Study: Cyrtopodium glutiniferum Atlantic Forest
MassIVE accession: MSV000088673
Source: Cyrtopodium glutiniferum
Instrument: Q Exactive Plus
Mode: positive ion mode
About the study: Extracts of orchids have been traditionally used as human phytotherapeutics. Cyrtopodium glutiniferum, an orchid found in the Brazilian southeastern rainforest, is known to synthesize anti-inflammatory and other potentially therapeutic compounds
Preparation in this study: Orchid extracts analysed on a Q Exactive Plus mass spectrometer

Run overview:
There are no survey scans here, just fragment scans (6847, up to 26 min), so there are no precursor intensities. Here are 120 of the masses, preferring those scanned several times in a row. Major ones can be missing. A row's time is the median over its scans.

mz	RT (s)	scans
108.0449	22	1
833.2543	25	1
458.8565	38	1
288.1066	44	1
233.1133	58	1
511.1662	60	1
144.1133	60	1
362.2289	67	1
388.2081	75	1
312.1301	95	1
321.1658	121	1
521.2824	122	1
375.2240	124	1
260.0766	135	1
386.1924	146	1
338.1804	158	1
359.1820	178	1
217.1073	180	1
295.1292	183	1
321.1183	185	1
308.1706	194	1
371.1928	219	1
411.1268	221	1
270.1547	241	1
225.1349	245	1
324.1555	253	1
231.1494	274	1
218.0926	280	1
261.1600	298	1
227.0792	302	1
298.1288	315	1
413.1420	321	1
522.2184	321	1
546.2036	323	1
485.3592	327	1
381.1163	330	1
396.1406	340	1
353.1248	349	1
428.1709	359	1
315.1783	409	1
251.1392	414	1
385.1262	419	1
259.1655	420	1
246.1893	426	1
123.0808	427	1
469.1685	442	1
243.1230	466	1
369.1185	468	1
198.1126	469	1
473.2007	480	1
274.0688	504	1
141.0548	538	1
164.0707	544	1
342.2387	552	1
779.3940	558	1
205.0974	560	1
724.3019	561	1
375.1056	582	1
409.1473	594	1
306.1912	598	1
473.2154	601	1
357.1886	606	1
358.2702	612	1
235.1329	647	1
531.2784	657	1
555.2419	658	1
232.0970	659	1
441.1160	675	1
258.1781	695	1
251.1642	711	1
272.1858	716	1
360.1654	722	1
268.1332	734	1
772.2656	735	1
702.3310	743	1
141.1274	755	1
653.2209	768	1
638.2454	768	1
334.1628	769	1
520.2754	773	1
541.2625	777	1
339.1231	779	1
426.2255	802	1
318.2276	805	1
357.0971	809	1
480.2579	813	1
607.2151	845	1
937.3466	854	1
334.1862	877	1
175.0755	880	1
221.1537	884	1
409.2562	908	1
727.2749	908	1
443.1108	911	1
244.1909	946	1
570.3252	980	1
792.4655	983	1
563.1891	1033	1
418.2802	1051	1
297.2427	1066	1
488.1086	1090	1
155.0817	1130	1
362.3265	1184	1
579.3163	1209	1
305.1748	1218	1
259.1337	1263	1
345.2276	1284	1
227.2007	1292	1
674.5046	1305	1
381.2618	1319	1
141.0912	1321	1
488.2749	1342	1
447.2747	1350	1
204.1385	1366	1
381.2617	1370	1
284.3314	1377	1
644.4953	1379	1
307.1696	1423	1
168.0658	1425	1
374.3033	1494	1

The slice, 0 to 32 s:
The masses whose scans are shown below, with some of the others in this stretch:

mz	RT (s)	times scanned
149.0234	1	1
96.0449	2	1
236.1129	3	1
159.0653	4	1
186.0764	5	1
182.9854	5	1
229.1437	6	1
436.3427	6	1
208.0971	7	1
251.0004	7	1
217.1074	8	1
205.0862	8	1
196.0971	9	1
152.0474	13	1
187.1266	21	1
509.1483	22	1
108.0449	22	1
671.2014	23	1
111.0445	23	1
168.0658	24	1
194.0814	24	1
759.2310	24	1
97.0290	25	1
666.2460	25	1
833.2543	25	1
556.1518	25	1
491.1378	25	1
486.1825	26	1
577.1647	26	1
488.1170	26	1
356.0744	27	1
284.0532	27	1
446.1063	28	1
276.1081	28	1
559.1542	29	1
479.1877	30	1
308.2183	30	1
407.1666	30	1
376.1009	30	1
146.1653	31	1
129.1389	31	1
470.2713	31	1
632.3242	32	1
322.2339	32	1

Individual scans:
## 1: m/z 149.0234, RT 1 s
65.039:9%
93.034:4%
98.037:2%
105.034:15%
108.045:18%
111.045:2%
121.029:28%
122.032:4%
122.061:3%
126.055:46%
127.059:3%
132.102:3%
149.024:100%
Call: Composition C8H5O3+; not identified further. May be an in-source fragment.

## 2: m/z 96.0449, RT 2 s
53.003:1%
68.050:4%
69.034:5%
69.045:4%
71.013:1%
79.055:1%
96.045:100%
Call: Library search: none. No formula scored well. Mass differences fit HCN to 69.034, CO to 68.050. Fragments with one fitting formula: 69.034 C4H5O+.

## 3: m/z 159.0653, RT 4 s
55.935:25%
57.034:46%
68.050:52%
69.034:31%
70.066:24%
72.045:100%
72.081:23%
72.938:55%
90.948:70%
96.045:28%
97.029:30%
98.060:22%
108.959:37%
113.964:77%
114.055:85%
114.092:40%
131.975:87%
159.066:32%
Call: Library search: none. No formula scored well. Fragments with one fitting formula: 114.055 C5H8NO2+, 98.060 C5H8NO+, 97.029 C5H5O2+, 96.045 C5H6NO+.

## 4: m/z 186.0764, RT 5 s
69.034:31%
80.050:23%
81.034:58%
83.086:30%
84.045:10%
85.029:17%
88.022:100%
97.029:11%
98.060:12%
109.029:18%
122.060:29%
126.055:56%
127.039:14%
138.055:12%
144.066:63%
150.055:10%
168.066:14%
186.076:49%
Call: Composition C8H12NO4+; not identified further. Estimated probability 1.00.
Peak assignments:
- 69.034 = C4H5O+ loss of C4H7NO3
- 80.050 = C5H6N+ loss of C3H6O4
- 81.034 = C5H5O+ loss of C3H7NO3
- 83.086 = C6H11+ loss of C2HNO4
- 84.045 = C4H6NO+ loss of C4H6O3
- 85.029 = C4H5O2+ loss of C4H7NO2
- 97.029 = C5H5O2+ loss of C3H7NO2
- 98.060 = C5H8NO+ loss of C3H4O3
- 109.029 = C6H5O2+ loss of C2H7NO2
- 122.060 = C7H8NO+ loss of CH2O2 + H2O
- 126.055 = C6H8NO2+ loss of C2H4O2
- 127.039 = C6H7O3+ loss of C2H5NO
- 138.055 = C7H8NO2+ loss of CH4O2
- 144.066 = C6H10NO3+ loss of C2H2O
- 150.055 = C8H8NO2+ loss of 2 H2O
- 168.066 = C8H10NO3+ loss of H2O
- 186.076 = C8H12NO4+ (precursor)
Structure candidates, most likely first:
- 21% N-Acetyl-D-Mannosamine, CC(=O)NC(C=O)C(O)C(O)C(O)CO as [M+H-2H2O]+
- 6% 2-Acetamidoglucal, CC(=O)NC1=COC(CO)C(O)C1O as [M+H-H2O]+
- 4% CC(=O)NC1C2OCC(O2)C(O)C1O as [M+H-H2O]+
- 69% other

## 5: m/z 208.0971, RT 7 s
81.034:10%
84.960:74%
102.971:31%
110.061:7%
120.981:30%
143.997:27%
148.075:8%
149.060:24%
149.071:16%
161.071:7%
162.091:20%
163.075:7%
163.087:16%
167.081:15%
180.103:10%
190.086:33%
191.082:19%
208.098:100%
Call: Tentative composition C11H14NO3+. This spectrum alone may not be enough to confirm it. Much of the strong signal is not assigned to this ion.

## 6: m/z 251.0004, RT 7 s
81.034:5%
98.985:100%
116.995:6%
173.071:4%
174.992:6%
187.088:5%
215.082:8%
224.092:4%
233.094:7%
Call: Ion C6H14Cl2O4P+, likely [M+H]+ of C6H13Cl2O4P; structure open.

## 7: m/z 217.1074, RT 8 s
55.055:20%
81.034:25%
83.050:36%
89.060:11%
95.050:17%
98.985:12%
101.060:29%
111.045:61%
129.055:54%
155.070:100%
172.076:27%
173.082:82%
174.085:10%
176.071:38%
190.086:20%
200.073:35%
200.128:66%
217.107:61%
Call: Tentative composition C10H17O5+. Estimated probability 0.60.
Peak assignments:
- 55.055 = C4H7+ loss of C6H10O5
- 81.034 = C5H5O+ loss of C5H12O4
- 83.050 = C5H7O+ loss of C5H10O4
- 89.060 = C4H9O2+ loss of C6H8O3
- 95.050 = C6H7O+ loss of C4H10O4
- 101.060 = C5H9O2+ loss of C5H8O3
- 111.045 = C6H7O2+ loss of C4H10O3
- 129.055 = C6H9O3+ loss of C4H8O2
- 155.070 = C8H11O3+ loss of C2H6O2
- 173.082 = C8H13O4+ loss of C2H4O
- 217.107 = C10H17O5+ (precursor)
Structure candidates, most likely first:
- 10% Lactone G (AA-DEG), O=C1CCCCC(=O)OCCOCCO1 as [M+H]+
- 3% bis(2-hydroxyethyl) hexanedioate, O=C(CCCCC(=O)OCCO)OCCO as [M+H-H2O]+
- 87% other

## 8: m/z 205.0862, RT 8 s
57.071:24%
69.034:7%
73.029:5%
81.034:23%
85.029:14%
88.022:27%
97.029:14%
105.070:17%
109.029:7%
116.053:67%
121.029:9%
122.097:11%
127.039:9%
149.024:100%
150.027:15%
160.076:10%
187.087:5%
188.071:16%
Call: Tentative composition C12H13O3+. Estimated probability 0.87.
Peak assignments:
- 57.071 = C4H9+ loss of C8H4O3
- 69.034 = C4H5O+ loss of C8H8O2
- 73.029 = C3H5O2+ loss of C9H8O
- 81.034 = C5H5O+ loss of C7H8O2
- 85.029 = C4H5O2+ loss of C8H8O
- 97.029 = C5H5O2+ loss of C7H8O
- 105.070 = C8H9+ loss of C4H4O3
- 109.029 = C6H5O2+ loss of C6H8O
- 121.029 = C7H5O2+ loss of C5H8O
- 127.039 = C6H7O3+ loss of C6H6
- 149.024 = C8H5O3+ loss of C4H8
Structure candidates for C12H14O4 [M+H-H2O]+, most likely first:
- 21% Monobutyl phthalate, CCCCOC(=O)c1ccccc1C(=O)O
- 79% other

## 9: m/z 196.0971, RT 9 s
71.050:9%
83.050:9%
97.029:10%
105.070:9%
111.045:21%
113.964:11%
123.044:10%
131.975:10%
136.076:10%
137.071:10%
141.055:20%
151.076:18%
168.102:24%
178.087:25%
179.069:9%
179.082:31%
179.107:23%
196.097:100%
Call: Ion C10H14NO3+, likely [M+H]+ of C10H13NO3; structure open. Estimated probability 0.75.
Peak assignments:
- 71.050 = C4H7O+ loss of C6H7NO2
- 83.050 = C5H7O+ loss of C5H7NO2
- 97.029 = C5H5O2+ loss of C5H9NO
- 105.070 = C8H9+ loss of C2H5NO3
- 111.045 = C6H7O2+ loss of C4H7NO
- 123.044 = C7H7O2+ loss of C3H7NO
- 136.076 = C8H10NO+ loss of C2H4O2
- 141.055 = C7H9O3+ loss of C3H5N
- 151.076 = C9H11O2+ loss of CH3NO
- 168.102 = C9H14NO2+ loss of CO
- 178.087 = C10H12NO2+ loss of H2O
- 196.097 = C10H14NO3+ (precursor)

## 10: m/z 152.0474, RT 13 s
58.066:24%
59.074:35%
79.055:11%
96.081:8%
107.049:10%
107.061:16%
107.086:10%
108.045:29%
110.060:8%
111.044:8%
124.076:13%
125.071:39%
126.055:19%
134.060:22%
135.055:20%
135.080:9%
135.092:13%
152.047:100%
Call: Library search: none. No formula scored well. Fragments with one fitting formula: 111.044 C6H7O2+, 108.045 C6H6NO+, 107.049 C7H7O+, 79.055 C6H7+.

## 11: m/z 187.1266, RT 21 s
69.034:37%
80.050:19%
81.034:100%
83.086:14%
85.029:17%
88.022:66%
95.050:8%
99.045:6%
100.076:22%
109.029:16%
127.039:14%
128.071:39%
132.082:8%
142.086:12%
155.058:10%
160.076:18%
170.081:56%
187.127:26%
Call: Ion C9H19N2S+, likely [M+H]+ of C9H18N2S; structure open. Much of the strong signal is not assigned to this ion.

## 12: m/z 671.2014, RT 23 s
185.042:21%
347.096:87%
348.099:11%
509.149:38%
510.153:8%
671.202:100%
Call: Composition C24H40NaO20+; not identified further. Estimated probability 0.99.
Peak assignments:
- 185.042 = C6H10NaO5+
- 347.096 = C12H20NaO10+
- 509.149 = C18H30NaO15+ loss of C6H10O5
- 671.202 = C24H40NaO20+ (precursor)

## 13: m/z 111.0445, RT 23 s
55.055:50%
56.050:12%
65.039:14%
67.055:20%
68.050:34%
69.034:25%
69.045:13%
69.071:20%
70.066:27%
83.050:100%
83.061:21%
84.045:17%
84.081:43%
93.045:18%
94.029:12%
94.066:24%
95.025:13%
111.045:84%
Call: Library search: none. No formula scored well. Mass differences fit CO to 83.050, C2H2O to 69.034, CO2 to 67.055, CH2O2 to 65.039. Fragments with one fitting formula: 95.025 C4H3N2O+, 83.050 C5H7O+, 69.045 C3H5N2+, 65.039 C5H5+.

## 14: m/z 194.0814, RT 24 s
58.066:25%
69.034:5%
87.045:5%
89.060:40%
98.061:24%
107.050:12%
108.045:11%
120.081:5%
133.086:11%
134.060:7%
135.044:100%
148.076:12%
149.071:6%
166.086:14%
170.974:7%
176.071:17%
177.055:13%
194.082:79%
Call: Composition C10H12NO3+; not identified further. Estimated probability 0.99.
Peak assignments:
- 58.066 = C3H8N+ loss of C7H4O3
- 69.034 = C4H5O+ loss of C6H7NO2
- 87.045 = C4H7O2+ loss of C6H5NO
- 89.060 = C4H9O2+ loss of C6H3NO
- 98.061 = C5H8NO+ loss of C5H4O2
- 107.050 = C7H7O+ loss of C3H5NO2
- 108.045 = C6H6NO+ loss of C4H6O2
- 120.081 = C8H10N+ loss of C2H2O3
- 134.060 = C8H8NO+ loss of C2H4O2
- 135.044 = C8H7O2+ loss of C2H5NO
- 148.076 = C9H10NO+ loss of CH2O2
- 166.086 = C9H12NO2+ loss of CO
- 176.071 = C10H10NO2+ loss of H2O
- 177.055 = C10H9O3+ loss of NH3
- 194.082 = C10H12NO3+ (precursor)

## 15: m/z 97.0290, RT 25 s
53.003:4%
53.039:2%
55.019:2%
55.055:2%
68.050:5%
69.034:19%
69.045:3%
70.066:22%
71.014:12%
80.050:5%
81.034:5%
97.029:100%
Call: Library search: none. No formula scored well. Mass differences fit CO to 69.034. Fragments with one fitting formula: 81.034 C5H5O+, 71.014 C3H3O2+.

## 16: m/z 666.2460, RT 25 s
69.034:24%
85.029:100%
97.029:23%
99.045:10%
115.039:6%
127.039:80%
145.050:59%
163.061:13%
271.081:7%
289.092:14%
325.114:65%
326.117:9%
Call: Composition C24H44NO20+; not identified further. Estimated probability 1.00. Likely class: Organooxygen compounds.
Peak assignments:
- 69.034 = C4H5O+
- 85.029 = C4H5O2+
- 97.029 = C5H5O2+
- 99.045 = C5H7O2+
- 115.039 = C5H7O3+
- 127.039 = C6H7O3+
- 145.050 = C6H9O4+
- 163.061 = C6H11O5+
- 289.092 = C12H17O8+
- 325.114 = C12H21O10+

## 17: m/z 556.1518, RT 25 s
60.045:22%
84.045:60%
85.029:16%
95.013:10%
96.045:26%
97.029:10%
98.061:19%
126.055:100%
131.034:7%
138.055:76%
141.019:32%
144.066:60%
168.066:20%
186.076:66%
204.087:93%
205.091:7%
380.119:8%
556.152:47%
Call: Composition C20H30NO17+; not identified further. Estimated probability 0.97. Likely class: Organooxygen compounds.
Peak assignments:
- 60.045 = C2H6NO+
- 84.045 = C4H6NO+
- 85.029 = C4H5O2+
- 95.013 = C5H3O2+
- 96.045 = C5H6NO+
- 97.029 = C5H5O2+
- 98.061 = C5H8NO+
- 126.055 = C6H8NO2+
- 131.034 = C5H7O4+
- 138.055 = C7H8NO2+
- 141.019 = C6H5O4+
- 144.066 = C6H10NO3+
- 168.066 = C8H10NO3+
- 186.076 = C8H12NO4+
- 204.087 = C8H14NO5+
- 556.152 = C20H30NO17+ (precursor)

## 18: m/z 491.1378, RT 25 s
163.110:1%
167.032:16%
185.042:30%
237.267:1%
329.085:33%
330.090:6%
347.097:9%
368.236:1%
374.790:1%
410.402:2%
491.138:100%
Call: Ion C18H28NaO14+, likely [M+Na]+ of C18H28O14; structure open. Estimated probability 0.98.
Peak assignments:
- 163.110 = C9H16NaO+
- 167.032 = C6H8NaO4+
- 185.042 = C6H10NaO5+
- 329.085 = C12H18NaO9+ loss of C6H10O5
- 347.097 = C12H20NaO10+ loss of C6H8O4
- 491.138 = C18H28NaO14+ (precursor)

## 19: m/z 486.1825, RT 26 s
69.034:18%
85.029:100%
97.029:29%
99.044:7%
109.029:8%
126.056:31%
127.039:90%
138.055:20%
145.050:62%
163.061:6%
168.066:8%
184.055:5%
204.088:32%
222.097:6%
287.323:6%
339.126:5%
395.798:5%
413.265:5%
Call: Elutes with scan 18, and the two masses fit one molecule, C18H28O14, as [M+Na]+ there and [M+NH4]+ here. The ion is then C18H32NO14+.
Peak assignments:
- 69.034 = C4H5O+
- 85.029 = C4H5O2+
- 97.029 = C5H5O2+
- 99.044 = C5H7O2+
- 109.029 = C6H5O2+
- 127.039 = C6H7O3+
- 145.050 = C6H9O4+
- 163.061 = C6H11O5+
- 168.066 = C8H10NO3+
- 204.088 = C8H14NO5+
- 222.097 = C8H16NO6+

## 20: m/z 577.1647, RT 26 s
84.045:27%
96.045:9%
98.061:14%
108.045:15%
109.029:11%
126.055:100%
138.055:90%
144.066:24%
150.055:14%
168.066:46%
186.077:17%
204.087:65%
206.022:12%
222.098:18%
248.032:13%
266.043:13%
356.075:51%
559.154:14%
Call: [M+H]+ of C19H33N2O16P; a weak lead is CC(=O)NC1C(O)OC(CO)C(OC2OC(COP(=O)(O)O)C(O)C(OC(C)C(=O)O)C2NC(C)=O)C1O or something close to it. Estimated probability 0.52. Likely class: Organooxygen compounds.
Peak assignments:
- 84.045 = C4H6NO+
- 96.045 = C5H6NO+
- 98.061 = C5H8NO+
- 108.045 = C6H6NO+
- 109.029 = C6H5O2+
- 126.055 = C6H8NO2+
- 138.055 = C7H8NO2+
- 144.066 = C6H10NO3+
- 150.055 = C8H8NO2+
- 168.066 = C8H10NO3+
- 186.077 = C8H12NO4+
- 204.087 = C8H14NO5+
- 206.022 = C6H9NO5P+
- 222.098 = C8H16NO6+
- 248.032 = C8H11NO6P+
- 266.043 = C8H13NO7P+
- 356.075 = C11H19NO10P+
- 559.154 = C19H32N2O15P+ loss of H2O
Structure candidates for C19H33N2O16P [M+H]+, most likely first:
- 18% CC(=O)NC1C(O)OC(CO)C(OC2OC(COP(=O)(O)O)C(O)C(OC(C)C(=O)O)C2NC(C)=O)C1O
- 82% other

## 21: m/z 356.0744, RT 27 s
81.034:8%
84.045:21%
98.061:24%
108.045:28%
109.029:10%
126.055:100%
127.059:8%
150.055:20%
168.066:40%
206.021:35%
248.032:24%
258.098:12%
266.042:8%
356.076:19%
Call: Composition C11H19NO10P+; not identified further. Estimated probability 0.91. Likely class: Organooxygen compounds.
Peak assignments:
- 81.034 = C5H5O+
- 84.045 = C4H6NO+
- 98.061 = C5H8NO+
- 108.045 = C6H6NO+
- 109.029 = C6H5O2+
- 126.055 = C6H8NO2+
- 150.055 = C8H8NO2+
- 168.066 = C8H10NO3+ loss of C3H9O7P
- 206.021 = C6H9NO5P+ loss of C5H10O5
- 248.032 = C8H11NO6P+ loss of C3H8O4
- 258.098 = C11H16NO6+ loss of H3PO4
- 356.076 = C11H19NO10P+ (precursor)

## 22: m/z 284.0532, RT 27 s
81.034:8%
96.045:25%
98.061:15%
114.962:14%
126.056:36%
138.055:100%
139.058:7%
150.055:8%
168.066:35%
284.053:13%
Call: Composition C8H15NO8P+; not identified further. Estimated probability 0.96. Likely class: Organooxygen compounds.
Peak assignments:
- 81.034 = C5H5O+
- 96.045 = C5H6NO+ loss of C3H9O7P
- 98.061 = C5H8NO+ loss of C3H7O7P
- 126.056 = C6H8NO2+ loss of C2H7O6P
- 138.055 = C7H8NO2+
- 150.055 = C8H8NO2+
- 284.053 = C8H15NO8P+ (precursor)

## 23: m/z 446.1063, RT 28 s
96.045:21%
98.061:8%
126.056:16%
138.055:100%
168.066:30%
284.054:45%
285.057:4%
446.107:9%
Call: Composition C14H25NO13P+; not identified further. Estimated probability 0.97. Likely class: Organooxygen compounds.
Peak assignments:
- 96.045 = C5H6NO+
- 98.061 = C5H8NO+
- 126.056 = C6H8NO2+
- 138.055 = C7H8NO2+
- 168.066 = C8H10NO3+
- 284.054 = C8H15NO8P+ loss of C6H10O5
- 446.107 = C14H25NO13P+ (precursor)
Structure candidates for C14H26NO14P [M+H-H2O]+, most likely first:
- 8% beta-Galp-(1->4)-GlcpNAc6P, CC(=O)NC1C(O)OC(COP(=O)(O)O)C(OC2OC(CO)C(O)C(O)C2O)C1O
- 6% beta-ManpNAc4P-(1->4)-Glcp, CC(=O)NC1C(OC2C(CO)OC(O)C(O)C2O)OC(CO)C(OP(=O)(O)O)C1O
- 86% other

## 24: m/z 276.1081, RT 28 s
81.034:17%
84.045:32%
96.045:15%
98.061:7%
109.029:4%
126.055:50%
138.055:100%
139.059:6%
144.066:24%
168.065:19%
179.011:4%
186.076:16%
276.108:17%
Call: [M+H-H2O]+ of C11H19NO8; probably N-Acetylmuramic Acid, CC(=O)NC1C(O)OC(CO)C(O)C1OC(C)C(=O)O or a near isomer. Estimated probability 0.80. Likely class: Organooxygen compounds.
Peak assignments:
- 81.034 = C5H5O+ loss of C6H13NO6
- 84.045 = C4H6NO+ loss of C7H12O6
- 96.045 = C5H6NO+ loss of C6H12O6
- 98.061 = C5H8NO+ loss of C6H10O6
- 109.029 = C6H5O2+ loss of C5H13NO5
- 126.055 = C6H8NO2+ loss of C5H10O5
- 138.055 = C7H8NO2+ loss of C4H10O5
- 144.066 = C6H10NO3+ loss of C5H8O4
- 186.076 = C8H12NO4+ loss of C3H6O3
- 276.108 = C11H18NO7+ (precursor)
Structure candidates, most likely first:
- 50% N-Acetylmuramic Acid, CC(=O)NC1C(O)OC(CO)C(O)C1OC(C)C(=O)O as [M+H-H2O]+
- 13% CC(O)=NC1C2OCC(O2)C(O)C1OC(C)C(=O)O as [M+H]+
- 37% other

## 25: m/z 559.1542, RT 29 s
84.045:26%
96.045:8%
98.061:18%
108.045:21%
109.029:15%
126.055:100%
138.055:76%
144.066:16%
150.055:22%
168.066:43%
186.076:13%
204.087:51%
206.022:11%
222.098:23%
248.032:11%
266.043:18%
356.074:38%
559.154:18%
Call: Elutes with scan 20, and the two masses fit one molecule, C19H33N2O16P, as [M+H]+ there and [M+H-H2O]+ here. That would make the ion C19H32N2O15P+.
Peak assignments:
- 84.045 = C4H6NO+
- 96.045 = C5H6NO+
- 98.061 = C5H8NO+
- 108.045 = C6H6NO+
- 109.029 = C6H5O2+
- 126.055 = C6H8NO2+
- 138.055 = C7H8NO2+
- 144.066 = C6H10NO3+
- 150.055 = C8H8NO2+
- 168.066 = C8H10NO3+
- 186.076 = C8H12NO4+
- 204.087 = C8H14NO5+
- 206.022 = C6H9NO5P+
- 222.098 = C8H16NO6+
- 248.032 = C8H11NO6P+
- 266.043 = C8H13NO7P+
- 356.074 = C15H16O10+•
- 559.154 = C19H32N2O15P+ (precursor)

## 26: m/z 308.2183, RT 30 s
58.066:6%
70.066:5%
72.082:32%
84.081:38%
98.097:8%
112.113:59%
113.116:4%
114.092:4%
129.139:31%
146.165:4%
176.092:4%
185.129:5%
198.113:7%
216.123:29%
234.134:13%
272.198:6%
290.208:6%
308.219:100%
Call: Ion C13H30N3O5+, likely [M+H]+ of C13H29N3O5; structure open. Estimated probability 0.94. Likely class: Organooxygen compounds.
Peak assignments:
- 58.066 = C3H8N+
- 70.066 = C4H8N+
- 72.082 = C4H10N+
- 84.081 = C5H10N+
- 98.097 = C6H12N+
- 112.113 = C7H14N+ loss of C6H16N2O5
- 114.092 = C6H12NO+ loss of C7H18N2O4
- 129.139 = C7H17N2+ loss of C6H13NO5
- 146.165 = C7H20N3+ loss of C6H10O5
- 176.092 = C7H14NO4+ loss of C6H16N2O
- 198.113 = C10H16NO3+
- 216.123 = C10H18NO4+
- 234.134 = C10H20NO5+ loss of C3H10N2
- 272.198 = C13H26N3O3+ loss of 2 H2O
- 308.219 = C13H30N3O5+ (precursor)

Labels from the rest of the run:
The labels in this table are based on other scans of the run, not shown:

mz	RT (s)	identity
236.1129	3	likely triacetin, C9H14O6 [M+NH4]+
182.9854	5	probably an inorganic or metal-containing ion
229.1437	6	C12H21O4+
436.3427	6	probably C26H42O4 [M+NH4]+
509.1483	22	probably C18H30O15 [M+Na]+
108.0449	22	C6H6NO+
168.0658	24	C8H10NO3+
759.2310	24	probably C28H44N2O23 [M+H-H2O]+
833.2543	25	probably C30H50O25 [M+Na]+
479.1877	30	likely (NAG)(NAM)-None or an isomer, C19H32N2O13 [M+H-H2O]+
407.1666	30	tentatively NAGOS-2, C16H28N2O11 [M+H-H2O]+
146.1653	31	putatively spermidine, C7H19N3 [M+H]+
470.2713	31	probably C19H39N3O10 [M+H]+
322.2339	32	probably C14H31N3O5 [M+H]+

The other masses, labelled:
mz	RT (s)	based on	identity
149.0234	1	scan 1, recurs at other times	probably C8H5O3+ (perhaps background, or a peak's tail)
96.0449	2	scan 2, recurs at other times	unknown (perhaps background, or a peak's tail)
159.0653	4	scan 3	unknown
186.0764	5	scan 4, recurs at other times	C8H12NO4+ (perhaps background, or a peak's tail)
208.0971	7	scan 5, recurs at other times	tentatively C11H14NO3+ (the spectrum may be mixed) (perhaps background, or a peak's tail)
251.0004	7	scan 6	probably C6H13Cl2O4P [M+H]+
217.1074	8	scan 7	tentatively C10H17O5+
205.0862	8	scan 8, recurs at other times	tentatively C12H13O3+ (perhaps background, or a peak's tail)
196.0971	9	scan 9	probably C10H13NO3 [M+H]+
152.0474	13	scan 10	unknown
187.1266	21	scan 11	probably C9H18N2S [M+H]+ (the spectrum may be mixed)
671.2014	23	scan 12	C24H40NaO20+
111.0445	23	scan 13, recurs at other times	unknown (perhaps background, or a peak's tail)
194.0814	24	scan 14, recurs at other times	C10H12NO3+ (perhaps background, or a peak's tail)
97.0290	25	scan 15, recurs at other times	unknown (perhaps background, or a peak's tail)
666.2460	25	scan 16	C24H44NO20+
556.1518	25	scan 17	C20H30NO17+
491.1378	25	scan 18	probably C18H28O14 [M+Na]+
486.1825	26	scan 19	C18H32NO14+
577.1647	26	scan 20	tentatively CC(=O)NC1C(O)OC(CO)C(OC2OC(COP(=O)(O)O)C(O)C(OC(C)C(=O)O)C2NC(C)=O)C1O or an isomer, C19H33N2O16P [M+H]+
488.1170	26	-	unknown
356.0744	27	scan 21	C11H19NO10P+
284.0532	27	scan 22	C8H15NO8P+
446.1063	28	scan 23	C14H25NO13P+
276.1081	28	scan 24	likely N-Acetylmuramic Acid or an isomer, C11H19NO8 [M+H-H2O]+
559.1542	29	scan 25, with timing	probably [M+H-H2O]+ of the molecule that gives 577.1647 (C19H33N2O16P)
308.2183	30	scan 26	probably C13H29N3O5 [M+H]+
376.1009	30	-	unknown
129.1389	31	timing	probably [M+H-NH3]+ of the molecule that gives 146.1653 (putatively spermidine)
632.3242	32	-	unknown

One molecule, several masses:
- At 26 s, 2 masses probably come from one molecule, tentatively CC(=O)NC1C(O)OC(CO)C(OC2OC(COP(=O)(O)O)C(O)C(OC(C)C(=O)O)C2NC(C)=O)C1O or an isomer (C19H33N2O16P): 577.1647 [M+H]+ and 559.1542 [M+H-H2O]+.
- At 31 s, 2 masses probably come from one molecule, putatively spermidine (C7H19N3): 146.1653 [M+H]+ and 129.1389 [M+H-NH3]+.